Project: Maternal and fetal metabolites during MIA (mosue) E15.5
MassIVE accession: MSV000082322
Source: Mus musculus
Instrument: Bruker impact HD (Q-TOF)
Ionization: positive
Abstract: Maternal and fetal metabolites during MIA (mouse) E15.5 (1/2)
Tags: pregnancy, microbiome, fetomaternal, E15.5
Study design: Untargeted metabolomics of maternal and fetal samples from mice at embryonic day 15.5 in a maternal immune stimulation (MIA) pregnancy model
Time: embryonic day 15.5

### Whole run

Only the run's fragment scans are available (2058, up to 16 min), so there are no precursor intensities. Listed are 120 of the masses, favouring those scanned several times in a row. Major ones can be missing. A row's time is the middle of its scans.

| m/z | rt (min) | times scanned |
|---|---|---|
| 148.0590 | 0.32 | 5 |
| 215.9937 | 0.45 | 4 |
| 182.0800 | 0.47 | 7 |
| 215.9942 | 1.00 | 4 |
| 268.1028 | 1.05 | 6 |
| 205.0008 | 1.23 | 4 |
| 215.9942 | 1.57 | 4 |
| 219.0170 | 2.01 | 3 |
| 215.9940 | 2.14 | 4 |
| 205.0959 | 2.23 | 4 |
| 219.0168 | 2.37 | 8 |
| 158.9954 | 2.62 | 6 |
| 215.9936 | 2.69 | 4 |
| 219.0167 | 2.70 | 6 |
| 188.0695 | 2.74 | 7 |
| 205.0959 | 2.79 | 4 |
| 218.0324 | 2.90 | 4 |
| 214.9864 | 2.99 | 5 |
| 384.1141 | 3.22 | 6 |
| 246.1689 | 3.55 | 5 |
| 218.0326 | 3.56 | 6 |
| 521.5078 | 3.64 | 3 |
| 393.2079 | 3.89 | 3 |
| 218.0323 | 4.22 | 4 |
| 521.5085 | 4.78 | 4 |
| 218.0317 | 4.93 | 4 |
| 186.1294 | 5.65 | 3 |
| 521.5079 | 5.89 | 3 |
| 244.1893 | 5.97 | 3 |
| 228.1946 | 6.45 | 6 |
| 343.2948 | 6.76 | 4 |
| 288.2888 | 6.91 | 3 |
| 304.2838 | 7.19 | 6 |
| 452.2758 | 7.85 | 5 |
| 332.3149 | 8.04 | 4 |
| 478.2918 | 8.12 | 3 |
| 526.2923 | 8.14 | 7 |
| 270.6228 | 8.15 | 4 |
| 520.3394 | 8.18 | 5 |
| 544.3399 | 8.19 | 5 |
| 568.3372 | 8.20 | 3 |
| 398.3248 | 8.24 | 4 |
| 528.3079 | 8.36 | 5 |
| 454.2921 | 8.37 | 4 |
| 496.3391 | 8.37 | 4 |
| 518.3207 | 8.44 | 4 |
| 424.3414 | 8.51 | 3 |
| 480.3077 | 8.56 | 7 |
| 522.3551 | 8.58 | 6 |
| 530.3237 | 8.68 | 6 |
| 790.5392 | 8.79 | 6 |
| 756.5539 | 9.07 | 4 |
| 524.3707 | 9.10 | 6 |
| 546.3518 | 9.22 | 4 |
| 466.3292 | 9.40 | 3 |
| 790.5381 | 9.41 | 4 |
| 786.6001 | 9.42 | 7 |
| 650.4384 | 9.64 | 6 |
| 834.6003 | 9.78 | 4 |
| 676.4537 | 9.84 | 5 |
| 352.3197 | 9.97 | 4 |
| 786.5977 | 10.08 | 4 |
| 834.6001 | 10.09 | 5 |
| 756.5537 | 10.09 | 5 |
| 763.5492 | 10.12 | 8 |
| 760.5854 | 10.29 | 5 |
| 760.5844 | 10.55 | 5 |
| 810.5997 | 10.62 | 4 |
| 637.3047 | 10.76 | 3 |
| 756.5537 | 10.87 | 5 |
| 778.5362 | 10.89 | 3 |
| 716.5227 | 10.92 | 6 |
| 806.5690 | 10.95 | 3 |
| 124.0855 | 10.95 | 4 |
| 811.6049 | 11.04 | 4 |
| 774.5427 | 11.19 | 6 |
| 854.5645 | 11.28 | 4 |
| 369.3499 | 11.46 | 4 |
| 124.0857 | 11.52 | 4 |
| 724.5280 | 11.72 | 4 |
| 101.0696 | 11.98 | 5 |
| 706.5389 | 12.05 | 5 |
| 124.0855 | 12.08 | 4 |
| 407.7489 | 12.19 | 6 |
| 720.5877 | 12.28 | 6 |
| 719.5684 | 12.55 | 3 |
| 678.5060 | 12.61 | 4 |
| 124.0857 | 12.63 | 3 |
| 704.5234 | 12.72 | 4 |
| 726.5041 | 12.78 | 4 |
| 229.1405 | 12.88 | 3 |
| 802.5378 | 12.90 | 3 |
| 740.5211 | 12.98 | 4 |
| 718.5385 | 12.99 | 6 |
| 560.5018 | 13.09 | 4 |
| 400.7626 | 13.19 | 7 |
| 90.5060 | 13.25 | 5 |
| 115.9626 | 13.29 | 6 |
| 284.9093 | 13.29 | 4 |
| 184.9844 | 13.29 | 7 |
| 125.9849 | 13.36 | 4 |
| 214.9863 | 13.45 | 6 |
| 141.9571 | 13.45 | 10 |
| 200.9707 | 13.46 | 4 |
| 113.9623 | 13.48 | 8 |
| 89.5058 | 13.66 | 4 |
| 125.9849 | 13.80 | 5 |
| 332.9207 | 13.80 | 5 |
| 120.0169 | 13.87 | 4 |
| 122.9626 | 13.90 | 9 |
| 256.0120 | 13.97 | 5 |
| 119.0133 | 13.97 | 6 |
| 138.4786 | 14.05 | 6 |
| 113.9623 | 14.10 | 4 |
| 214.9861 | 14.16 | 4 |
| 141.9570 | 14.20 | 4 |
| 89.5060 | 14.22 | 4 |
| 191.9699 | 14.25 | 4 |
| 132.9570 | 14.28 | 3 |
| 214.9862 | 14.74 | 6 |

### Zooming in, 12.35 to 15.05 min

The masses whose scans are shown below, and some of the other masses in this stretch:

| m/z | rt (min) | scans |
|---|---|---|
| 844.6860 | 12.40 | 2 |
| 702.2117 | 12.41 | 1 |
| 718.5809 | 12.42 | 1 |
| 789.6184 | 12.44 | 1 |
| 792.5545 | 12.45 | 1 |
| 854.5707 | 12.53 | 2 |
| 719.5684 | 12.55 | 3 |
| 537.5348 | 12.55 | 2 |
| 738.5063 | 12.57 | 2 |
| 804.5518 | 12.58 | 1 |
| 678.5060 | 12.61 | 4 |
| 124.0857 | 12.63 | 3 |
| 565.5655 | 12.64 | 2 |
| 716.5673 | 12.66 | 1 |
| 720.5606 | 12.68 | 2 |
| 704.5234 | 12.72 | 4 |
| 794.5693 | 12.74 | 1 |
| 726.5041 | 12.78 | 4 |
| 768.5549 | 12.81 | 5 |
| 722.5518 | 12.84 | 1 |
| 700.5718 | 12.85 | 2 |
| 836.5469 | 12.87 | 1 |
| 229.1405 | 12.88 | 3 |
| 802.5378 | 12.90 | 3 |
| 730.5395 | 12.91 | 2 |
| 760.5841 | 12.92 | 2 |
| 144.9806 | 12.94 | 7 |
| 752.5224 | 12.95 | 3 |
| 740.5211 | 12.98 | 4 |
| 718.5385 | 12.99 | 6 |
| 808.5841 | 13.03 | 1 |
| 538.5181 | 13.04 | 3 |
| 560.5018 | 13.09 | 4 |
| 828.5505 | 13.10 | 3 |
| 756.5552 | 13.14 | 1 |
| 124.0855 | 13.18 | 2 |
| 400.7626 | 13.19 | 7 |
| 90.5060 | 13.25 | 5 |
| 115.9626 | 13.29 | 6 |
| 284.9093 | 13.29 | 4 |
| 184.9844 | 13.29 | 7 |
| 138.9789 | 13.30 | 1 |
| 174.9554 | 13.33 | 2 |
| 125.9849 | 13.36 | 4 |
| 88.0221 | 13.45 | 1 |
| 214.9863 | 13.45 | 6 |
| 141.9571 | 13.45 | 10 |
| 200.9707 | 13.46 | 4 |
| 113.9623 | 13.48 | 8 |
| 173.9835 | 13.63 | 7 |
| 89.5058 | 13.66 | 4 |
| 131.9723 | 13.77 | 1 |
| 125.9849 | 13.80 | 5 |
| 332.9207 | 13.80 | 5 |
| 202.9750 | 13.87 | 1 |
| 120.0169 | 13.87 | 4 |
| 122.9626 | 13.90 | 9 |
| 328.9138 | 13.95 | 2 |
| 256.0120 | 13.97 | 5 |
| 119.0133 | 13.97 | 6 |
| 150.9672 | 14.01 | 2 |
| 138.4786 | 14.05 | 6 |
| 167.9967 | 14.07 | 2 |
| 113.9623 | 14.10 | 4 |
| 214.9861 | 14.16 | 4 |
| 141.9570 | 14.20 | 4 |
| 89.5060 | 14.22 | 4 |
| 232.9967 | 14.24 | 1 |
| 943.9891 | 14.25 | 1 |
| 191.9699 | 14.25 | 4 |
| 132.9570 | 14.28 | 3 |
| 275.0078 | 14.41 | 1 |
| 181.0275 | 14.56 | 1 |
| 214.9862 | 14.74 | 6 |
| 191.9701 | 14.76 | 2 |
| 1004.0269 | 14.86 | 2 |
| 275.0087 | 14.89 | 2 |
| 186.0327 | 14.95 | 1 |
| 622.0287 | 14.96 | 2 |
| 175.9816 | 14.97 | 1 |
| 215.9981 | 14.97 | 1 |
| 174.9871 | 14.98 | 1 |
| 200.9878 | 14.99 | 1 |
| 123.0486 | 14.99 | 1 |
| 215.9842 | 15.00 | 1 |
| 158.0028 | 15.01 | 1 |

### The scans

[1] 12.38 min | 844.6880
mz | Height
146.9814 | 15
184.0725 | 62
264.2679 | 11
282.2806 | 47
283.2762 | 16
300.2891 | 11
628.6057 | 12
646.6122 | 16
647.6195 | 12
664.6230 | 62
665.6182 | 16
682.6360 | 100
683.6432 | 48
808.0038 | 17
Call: Mass differences fit C6H10O5 to 682.6360, C6H12O6 to 664.6230.

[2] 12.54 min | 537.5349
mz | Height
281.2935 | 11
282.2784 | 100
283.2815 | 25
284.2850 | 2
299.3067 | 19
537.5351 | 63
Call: [M+H]+ of C34H68N2O2; a weak lead is N-[2-(hexadecanoylamino)ethyl]hexadecanamide, CCCCCCCCCCCCCCCC(=O)NCCNC(=O)CCCCCCCCCCCCCCC or something close to it. (p = 0.68). Likely class: Fatty Acyls.
Fragment ions: m/z 281.2935 C18H37N2+; m/z 282.2784 C18H36NO+; m/z 537.5351 precursor

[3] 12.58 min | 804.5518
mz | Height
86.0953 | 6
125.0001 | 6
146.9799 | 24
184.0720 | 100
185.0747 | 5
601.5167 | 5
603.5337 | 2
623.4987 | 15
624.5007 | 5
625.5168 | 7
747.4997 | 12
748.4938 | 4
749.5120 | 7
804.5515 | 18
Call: Probably PC 38:7, C46H78NO8P, as [M+H]+. A better scan would help confirm this. (p = 0.82).
Fragment ions: m/z 86.0953 C5H12N+; m/z 125.0001 C2H6O4P+; m/z 184.0720 C5H15NO4P+; m/z 601.5167 C39H69O4+; m/z 804.5515 precursor

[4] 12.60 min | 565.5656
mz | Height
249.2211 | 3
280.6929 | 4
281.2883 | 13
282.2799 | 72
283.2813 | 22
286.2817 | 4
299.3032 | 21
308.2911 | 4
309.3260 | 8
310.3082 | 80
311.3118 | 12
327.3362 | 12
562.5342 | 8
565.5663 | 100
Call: Tentative composition C36H73N2O2+. This ion alone may not settle the call. (p = 0.52).
Fragment ions: m/z 282.2799 C18H36NO+; m/z 299.3032 C18H39N2O+; m/z 309.3260 C20H41N2+; m/z 310.3082 C20H40NO+; m/z 327.3362 C20H43N2O+; m/z 565.5663 precursor

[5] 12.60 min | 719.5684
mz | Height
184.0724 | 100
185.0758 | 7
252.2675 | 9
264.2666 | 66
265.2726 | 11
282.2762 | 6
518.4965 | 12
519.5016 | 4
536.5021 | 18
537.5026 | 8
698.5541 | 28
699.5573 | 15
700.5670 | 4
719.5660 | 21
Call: C39H80N2O7P+; most likely C39H79N2O7P as [M+H]+. No structure assigned. A better scan would help confirm this. (p = 0.84).
Fragment ions: m/z 184.0724 C5H15NO4P+; m/z 252.2675 C17H34N+; m/z 264.2666 C18H34N+; m/z 282.2762 C18H36NO+; m/z 536.5021 C34H66NO3+; m/z 719.5660 precursor

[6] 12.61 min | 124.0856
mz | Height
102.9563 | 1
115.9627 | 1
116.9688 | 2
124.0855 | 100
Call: Reads as inorganic or metal-containing ion. (p = 0.80)

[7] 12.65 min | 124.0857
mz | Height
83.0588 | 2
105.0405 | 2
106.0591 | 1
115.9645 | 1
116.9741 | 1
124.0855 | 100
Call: Reads as inorganic or metal-containing ion. A better scan would help confirm this. (p = 0.77)

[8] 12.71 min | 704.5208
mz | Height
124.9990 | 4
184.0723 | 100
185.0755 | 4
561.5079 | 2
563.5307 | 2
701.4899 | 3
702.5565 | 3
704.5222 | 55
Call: [M+H]+ of PC 30:1, C38H74NO8P (rule-based lipid annotation).
Fragment ions: m/z 184.0723 C5H15NO4P+; m/z 704.5222 precursor

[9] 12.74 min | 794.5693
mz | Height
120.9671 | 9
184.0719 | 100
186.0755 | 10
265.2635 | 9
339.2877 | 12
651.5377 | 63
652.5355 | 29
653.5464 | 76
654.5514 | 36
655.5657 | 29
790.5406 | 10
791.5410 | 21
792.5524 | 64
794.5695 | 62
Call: Tentative composition C45H81NO8P+.

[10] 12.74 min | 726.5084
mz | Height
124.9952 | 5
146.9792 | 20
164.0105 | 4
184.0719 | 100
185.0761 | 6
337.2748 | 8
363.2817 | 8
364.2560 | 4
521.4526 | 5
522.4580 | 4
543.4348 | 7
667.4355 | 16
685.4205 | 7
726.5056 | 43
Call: Elutes with scan 8, and together they fit one molecule, C38H74NO8P, as [M+H]+ there and [M+Na]+ here. Going by this scan only: Probably PC 32:4, C40H72NO8P, as [M+H]+. (p = 0.75).
Fragment ions: m/z 164.0105 C4H7NO4P+; m/z 184.0719 C5H15NO4P+; m/z 521.4526 C33H61O4+; m/z 543.4348 C35H59O4+; m/z 726.5056 precursor

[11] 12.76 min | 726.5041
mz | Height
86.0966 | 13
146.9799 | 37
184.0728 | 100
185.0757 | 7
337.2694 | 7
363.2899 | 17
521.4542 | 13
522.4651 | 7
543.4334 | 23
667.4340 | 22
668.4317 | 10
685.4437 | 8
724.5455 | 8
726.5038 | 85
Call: Appears at about the same time as scan 8, and together they fit one molecule, C38H74NO8P, as [M+H]+ there and [M+Na]+ here. Going by this scan only: Tentative composition C40H73NO8P+. (p = 0.73). Likely class: Glycerophospholipids. A better scan would help confirm this.
Fragment ions: m/z 86.0966 C5H12N+; m/z 184.0728 C5H15NO4P+; m/z 521.4542 C33H61O4+; m/z 667.4340 C37H64O8P+ (C3H9N lost); m/z 726.5038 precursor

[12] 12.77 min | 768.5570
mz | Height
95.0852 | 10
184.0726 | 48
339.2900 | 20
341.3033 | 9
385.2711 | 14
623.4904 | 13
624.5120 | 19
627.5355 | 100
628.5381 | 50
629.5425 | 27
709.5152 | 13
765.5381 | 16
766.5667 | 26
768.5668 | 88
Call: Mass differences fit C2H8NO4P to 627.5355.

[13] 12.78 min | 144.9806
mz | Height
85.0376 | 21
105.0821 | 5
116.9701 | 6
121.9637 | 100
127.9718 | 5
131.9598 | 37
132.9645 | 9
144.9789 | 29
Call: Reads as inorganic or metal-containing ion. A better scan would help confirm this. (p = 0.59)

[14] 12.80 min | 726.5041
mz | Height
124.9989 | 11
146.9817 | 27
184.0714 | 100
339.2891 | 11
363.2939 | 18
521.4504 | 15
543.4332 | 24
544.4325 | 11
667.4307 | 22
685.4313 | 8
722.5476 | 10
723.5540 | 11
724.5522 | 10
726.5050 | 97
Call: Elutes with scan 8, and the two masses fit one molecule, C38H74NO8P, as [M+H]+ there and [M+Na]+ here. Without that clue: Tentative composition C40H73NO8P+. (p = 0.73). Likely class: Glycerophospholipids. A better scan would help confirm this.
Fragment ions: m/z 124.9989 C2H6O4P+; m/z 184.0714 C5H15NO4P+; m/z 339.2891 C21H39O3+; m/z 544.4325 C34H58NO4+; m/z 667.4307 C37H64O8P+ (C3H9N lost); m/z 726.5050 precursor

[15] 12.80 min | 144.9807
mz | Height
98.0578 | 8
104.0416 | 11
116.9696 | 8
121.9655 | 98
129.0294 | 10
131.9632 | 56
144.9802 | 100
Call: Reads as inorganic or metal-containing ion. A better scan would help confirm this. (p = 0.61)

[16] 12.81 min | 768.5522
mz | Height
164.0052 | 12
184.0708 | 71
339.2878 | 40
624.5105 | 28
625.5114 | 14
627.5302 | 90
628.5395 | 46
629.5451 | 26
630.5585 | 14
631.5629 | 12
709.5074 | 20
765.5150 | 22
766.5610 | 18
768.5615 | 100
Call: Mass differences fit C2H8NO4P to 627.5302.

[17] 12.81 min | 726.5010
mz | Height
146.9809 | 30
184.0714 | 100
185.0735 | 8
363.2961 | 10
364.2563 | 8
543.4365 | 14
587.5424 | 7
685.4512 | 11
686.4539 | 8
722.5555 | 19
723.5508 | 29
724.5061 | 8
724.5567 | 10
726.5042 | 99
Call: Comes out with scan 8, and together they fit one molecule, C38H74NO8P, as [M+H]+ there and [M+Na]+ here. From this scan alone: Tentative composition C40H73NO8P+. A better scan would help confirm this. (p = 0.70).
Fragment ions: m/z 184.0714 C5H15NO4P+; m/z 543.4365 C35H59O4+; m/z 726.5042 precursor

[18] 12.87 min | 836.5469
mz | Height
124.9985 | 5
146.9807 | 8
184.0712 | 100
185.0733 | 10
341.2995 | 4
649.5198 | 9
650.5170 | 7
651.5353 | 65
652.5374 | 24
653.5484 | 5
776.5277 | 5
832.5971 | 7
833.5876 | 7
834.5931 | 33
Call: Composition C46H79NO10P+; not identified further.

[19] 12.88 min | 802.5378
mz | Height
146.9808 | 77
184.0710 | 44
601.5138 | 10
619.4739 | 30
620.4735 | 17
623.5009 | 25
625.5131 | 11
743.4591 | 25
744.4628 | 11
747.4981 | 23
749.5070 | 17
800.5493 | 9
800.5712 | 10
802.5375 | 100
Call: Tentative composition C46H77NO8P+. (p = 0.80). Likely class: Glycerophospholipids. A better scan would help confirm this.
Fragment ions: m/z 601.5138 C39H69O4+; m/z 743.4591 C43H68O8P+ (C3H9N lost); m/z 747.4981 C46H70NO5P+•; m/z 749.5070 C43H74O8P+ (C3H3N lost); m/z 802.5375 precursor

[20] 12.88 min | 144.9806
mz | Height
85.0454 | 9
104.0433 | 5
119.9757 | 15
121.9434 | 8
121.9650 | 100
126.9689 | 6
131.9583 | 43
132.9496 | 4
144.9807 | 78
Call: Reads as inorganic or metal-containing ion. (p = 0.80)

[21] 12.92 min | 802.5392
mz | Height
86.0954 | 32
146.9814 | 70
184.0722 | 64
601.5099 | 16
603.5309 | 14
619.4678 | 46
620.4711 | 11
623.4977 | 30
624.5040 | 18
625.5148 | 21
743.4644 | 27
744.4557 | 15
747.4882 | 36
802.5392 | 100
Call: Tentative composition C46H77NO8P+. (p = 0.80). Likely class: Glycerophospholipids. A better scan would help confirm this.
Fragment ions: m/z 86.0954 C5H12N+; m/z 184.0722 C5H15NO4P+; m/z 603.5309 C39H71O4+; m/z 743.4644 C43H68O8P+ (C3H9N lost); m/z 744.4557 C42H67NO8P+ (C4H10 lost); m/z 747.4882 C43H72O8P+ (C3H5N lost); m/z 802.5392 precursor

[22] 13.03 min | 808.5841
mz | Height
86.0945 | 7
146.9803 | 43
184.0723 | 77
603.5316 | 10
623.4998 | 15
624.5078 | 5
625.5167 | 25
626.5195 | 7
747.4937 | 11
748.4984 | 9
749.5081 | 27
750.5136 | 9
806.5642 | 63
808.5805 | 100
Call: Tentative composition C44H84NNaO8P+. (p = 0.52). Likely class: Glycerophospholipids.
Fragment ions: m/z 146.9803 C2H5NaO4P+; m/z 749.5081 C41H75NaO8P+ (C3H9N lost); m/z 808.5805 precursor

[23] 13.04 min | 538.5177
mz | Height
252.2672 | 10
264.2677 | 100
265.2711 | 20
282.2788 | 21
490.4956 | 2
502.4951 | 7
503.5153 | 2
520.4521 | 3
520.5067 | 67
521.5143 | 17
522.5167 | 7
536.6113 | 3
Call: The fragments point to ceramide: Cer 18:1;O2/16:0, C34H67NO3, [M+H]+.
Fragment ions: m/z 252.2672 C17H34N+; m/z 264.2677 C18H34N+; m/z 282.2788 C18H36NO+; m/z 502.4951 C34H64NO+ (2 H2O lost); m/z 520.5067 C34H66NO2+ (H2O lost)

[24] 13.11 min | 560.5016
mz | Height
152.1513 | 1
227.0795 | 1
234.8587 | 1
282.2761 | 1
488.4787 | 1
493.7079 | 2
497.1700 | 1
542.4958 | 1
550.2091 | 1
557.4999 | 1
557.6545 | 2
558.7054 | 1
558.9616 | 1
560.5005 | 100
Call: Appears at about the same time as scan 23, and together they fit one molecule, C34H67NO3, as [M+H]+ there and [M+Na]+ here. The ion is then C34H67NNaO3+.

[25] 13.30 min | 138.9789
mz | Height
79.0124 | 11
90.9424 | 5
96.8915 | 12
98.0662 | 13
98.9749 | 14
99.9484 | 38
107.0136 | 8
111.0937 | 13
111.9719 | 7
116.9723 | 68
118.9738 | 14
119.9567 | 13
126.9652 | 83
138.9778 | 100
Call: Reads as inorganic or metal-containing ion. (p = 0.80)

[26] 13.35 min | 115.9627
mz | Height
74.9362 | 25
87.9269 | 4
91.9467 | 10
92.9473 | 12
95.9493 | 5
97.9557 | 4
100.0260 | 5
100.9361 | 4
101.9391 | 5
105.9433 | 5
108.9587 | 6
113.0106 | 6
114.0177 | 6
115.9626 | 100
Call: Reads as inorganic or metal-containing ion. A better scan would help confirm this. (p = 0.73)

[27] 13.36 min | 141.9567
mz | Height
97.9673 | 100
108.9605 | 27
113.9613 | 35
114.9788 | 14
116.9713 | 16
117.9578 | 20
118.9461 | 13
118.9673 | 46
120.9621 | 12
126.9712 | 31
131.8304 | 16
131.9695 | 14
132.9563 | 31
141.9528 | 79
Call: Mass differences fit CO to 113.9613, CO2 to 97.9673.

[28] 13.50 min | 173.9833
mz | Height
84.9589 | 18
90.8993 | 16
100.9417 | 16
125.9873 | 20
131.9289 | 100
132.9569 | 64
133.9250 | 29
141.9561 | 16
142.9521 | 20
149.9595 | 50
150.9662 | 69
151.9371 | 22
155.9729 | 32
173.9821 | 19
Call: Reads as inorganic or metal-containing ion. (p = 0.80)

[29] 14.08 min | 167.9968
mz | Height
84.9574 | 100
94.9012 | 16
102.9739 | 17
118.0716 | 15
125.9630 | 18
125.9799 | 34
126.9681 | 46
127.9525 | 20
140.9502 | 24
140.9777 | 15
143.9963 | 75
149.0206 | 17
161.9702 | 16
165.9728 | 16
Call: Reads as inorganic or metal-containing ion. A better scan would help confirm this. (p = 0.78)

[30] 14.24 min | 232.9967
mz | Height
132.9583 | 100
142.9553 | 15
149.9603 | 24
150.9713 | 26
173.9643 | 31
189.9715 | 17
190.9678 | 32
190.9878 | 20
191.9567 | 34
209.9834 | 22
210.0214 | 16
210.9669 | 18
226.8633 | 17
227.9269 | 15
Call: No annotation.

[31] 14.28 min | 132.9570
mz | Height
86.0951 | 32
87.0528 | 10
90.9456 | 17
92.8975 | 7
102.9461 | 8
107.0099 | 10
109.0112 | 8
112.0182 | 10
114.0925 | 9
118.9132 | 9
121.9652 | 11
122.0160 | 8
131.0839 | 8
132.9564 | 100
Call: Mass differences fit CH2O to 102.9461, C2H2O to 90.9456.

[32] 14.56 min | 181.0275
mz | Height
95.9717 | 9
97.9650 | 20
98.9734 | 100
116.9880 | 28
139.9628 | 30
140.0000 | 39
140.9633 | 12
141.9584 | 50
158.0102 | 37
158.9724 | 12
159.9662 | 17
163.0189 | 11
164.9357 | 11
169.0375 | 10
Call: Reads as inorganic or metal-containing ion. (p = 0.80)

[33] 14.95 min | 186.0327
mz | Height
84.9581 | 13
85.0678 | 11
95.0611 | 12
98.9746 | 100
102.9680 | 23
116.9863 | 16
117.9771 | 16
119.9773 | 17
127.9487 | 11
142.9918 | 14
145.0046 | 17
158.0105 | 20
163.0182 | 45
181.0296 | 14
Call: No confident match or formula.

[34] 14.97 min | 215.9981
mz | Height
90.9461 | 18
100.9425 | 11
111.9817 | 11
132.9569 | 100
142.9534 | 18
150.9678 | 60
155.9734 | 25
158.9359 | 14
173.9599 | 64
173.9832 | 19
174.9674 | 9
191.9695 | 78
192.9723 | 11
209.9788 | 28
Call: Reads as inorganic or metal-containing ion. (p = 0.80)

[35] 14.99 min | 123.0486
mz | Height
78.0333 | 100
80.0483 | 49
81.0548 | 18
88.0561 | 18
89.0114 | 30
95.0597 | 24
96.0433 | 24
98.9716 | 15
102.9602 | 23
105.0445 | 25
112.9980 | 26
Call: No annotation.

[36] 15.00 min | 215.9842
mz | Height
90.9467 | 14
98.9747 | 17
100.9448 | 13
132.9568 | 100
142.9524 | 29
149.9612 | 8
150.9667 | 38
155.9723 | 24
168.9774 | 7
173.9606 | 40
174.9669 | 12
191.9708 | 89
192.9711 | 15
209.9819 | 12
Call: Reads as inorganic or metal-containing ion. (p = 0.80)

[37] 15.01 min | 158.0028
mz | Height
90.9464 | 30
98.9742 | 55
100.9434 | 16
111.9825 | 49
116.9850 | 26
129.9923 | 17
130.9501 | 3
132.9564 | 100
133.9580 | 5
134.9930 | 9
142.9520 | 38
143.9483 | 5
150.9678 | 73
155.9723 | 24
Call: Reads as inorganic or metal-containing ion. (p = 0.80)

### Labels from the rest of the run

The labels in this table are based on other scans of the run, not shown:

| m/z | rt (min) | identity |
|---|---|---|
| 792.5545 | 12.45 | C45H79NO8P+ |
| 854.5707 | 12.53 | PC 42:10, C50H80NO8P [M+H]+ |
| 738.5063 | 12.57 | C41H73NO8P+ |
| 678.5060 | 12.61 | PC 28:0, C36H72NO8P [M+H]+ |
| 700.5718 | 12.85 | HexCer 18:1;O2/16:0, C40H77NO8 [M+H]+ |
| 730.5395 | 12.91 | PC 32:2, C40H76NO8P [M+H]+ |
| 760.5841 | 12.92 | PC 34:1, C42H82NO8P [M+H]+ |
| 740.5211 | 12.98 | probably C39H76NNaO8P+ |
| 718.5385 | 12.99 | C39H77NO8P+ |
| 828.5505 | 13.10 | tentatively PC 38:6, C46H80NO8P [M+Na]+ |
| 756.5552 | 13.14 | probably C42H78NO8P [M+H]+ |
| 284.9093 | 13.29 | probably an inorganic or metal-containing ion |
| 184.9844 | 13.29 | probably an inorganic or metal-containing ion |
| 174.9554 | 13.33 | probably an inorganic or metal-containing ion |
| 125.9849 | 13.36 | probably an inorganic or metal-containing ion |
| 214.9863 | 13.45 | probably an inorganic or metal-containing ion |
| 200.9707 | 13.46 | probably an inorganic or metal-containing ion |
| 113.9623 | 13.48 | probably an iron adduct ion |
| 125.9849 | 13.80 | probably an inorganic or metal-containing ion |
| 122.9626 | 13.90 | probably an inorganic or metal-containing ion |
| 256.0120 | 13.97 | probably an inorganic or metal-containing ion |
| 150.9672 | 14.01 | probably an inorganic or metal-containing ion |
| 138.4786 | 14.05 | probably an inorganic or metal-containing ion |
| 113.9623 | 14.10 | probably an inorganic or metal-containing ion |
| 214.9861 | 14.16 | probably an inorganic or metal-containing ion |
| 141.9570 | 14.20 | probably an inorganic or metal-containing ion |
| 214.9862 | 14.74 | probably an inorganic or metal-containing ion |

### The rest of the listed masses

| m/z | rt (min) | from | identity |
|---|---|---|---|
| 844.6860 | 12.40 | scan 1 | no label |
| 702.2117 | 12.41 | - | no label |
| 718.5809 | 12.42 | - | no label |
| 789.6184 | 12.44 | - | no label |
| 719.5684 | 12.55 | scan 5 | probably C39H79N2O7P [M+H]+ |
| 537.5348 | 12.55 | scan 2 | tentatively N-[2-(hexadecanoylamino)ethyl]hexadecanamide or an isomer, C34H68N2O2 [M+H]+, usually a lab contaminant |
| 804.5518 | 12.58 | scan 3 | likely PC 38:7, C46H78NO8P [M+H]+ |
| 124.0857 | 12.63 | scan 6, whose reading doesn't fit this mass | no label |
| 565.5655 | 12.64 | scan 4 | tentatively C36H73N2O2+ |
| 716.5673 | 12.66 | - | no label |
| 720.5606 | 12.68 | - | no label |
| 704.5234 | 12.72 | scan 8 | PC 30:1, C38H74NO8P [M+H]+ |
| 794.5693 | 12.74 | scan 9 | tentatively C45H81NO8P+ |
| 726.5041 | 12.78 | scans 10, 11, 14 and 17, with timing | likely PC 32:4, C40H72NO8P [M+H]+, though it may just be [M+Na]+ of the molecule that gives 704.5234 (PC 30:1) |
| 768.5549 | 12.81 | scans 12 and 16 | no label |
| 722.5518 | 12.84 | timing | probably [M+Na]+ of the molecule that gives 700.5718 (HexCer 18:1;O2/16:0) |
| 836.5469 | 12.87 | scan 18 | probably C46H79NO10P+ |
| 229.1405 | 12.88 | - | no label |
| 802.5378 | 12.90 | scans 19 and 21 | tentatively C46H77NO8P+ |
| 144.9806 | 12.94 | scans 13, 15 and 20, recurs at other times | probably an inorganic or metal-containing ion (perhaps background, or a peak's tail) |
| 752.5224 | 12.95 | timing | probably [M+Na]+ of the molecule that gives 730.5395 (PC 32:2) |
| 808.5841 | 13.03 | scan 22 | tentatively C44H84NNaO8P+ |
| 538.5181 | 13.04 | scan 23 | Cer 18:1;O2/16:0, C34H67NO3 [M+H]+ |
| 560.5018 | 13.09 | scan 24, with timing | probably [M+Na]+ of the molecule that gives 538.5181 (Cer 18:1;O2/16:0) |
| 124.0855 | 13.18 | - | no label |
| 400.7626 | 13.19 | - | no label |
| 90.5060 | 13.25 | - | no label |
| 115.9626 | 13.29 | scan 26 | probably an inorganic or metal-containing ion |
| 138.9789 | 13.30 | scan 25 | probably an inorganic or metal-containing ion |
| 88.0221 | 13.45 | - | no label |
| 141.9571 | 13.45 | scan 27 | no label |
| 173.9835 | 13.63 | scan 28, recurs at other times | probably an inorganic or metal-containing ion (perhaps background, or a peak's tail) |
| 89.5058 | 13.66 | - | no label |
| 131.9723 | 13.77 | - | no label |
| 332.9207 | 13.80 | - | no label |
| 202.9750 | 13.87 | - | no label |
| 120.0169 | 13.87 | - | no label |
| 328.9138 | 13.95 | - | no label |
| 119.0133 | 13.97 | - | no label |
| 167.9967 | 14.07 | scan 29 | probably an inorganic or metal-containing ion |
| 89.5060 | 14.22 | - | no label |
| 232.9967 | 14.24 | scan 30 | no label |
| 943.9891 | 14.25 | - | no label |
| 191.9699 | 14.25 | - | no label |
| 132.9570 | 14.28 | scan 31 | no label |
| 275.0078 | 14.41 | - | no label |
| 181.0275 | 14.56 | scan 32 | probably an inorganic or metal-containing ion |
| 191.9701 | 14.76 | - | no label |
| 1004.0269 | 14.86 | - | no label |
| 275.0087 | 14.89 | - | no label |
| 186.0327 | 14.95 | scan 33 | no label |
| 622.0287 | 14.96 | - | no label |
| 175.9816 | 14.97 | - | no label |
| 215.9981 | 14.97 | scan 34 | probably an inorganic or metal-containing ion |
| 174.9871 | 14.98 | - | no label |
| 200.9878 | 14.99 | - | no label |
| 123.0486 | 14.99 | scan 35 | no label |
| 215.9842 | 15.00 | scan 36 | probably an inorganic or metal-containing ion |
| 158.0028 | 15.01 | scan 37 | probably an inorganic or metal-containing ion |

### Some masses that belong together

- At 12.85 min, 2 masses probably come from one molecule, HexCer 18:1;O2/16:0 (C40H77NO8): 700.5718 [M+H]+ and 722.5518 [M+Na]+.
- At 12.91 min, 2 masses probably come from one molecule, PC 32:2 (C40H76NO8P): 730.5395 [M+H]+ and 752.5224 [M+Na]+.
- At 13.04 min, 2 masses probably come from one molecule, Cer 18:1;O2/16:0 (C34H67NO3): 538.5181 [M+H]+ and 560.5018 [M+Na]+.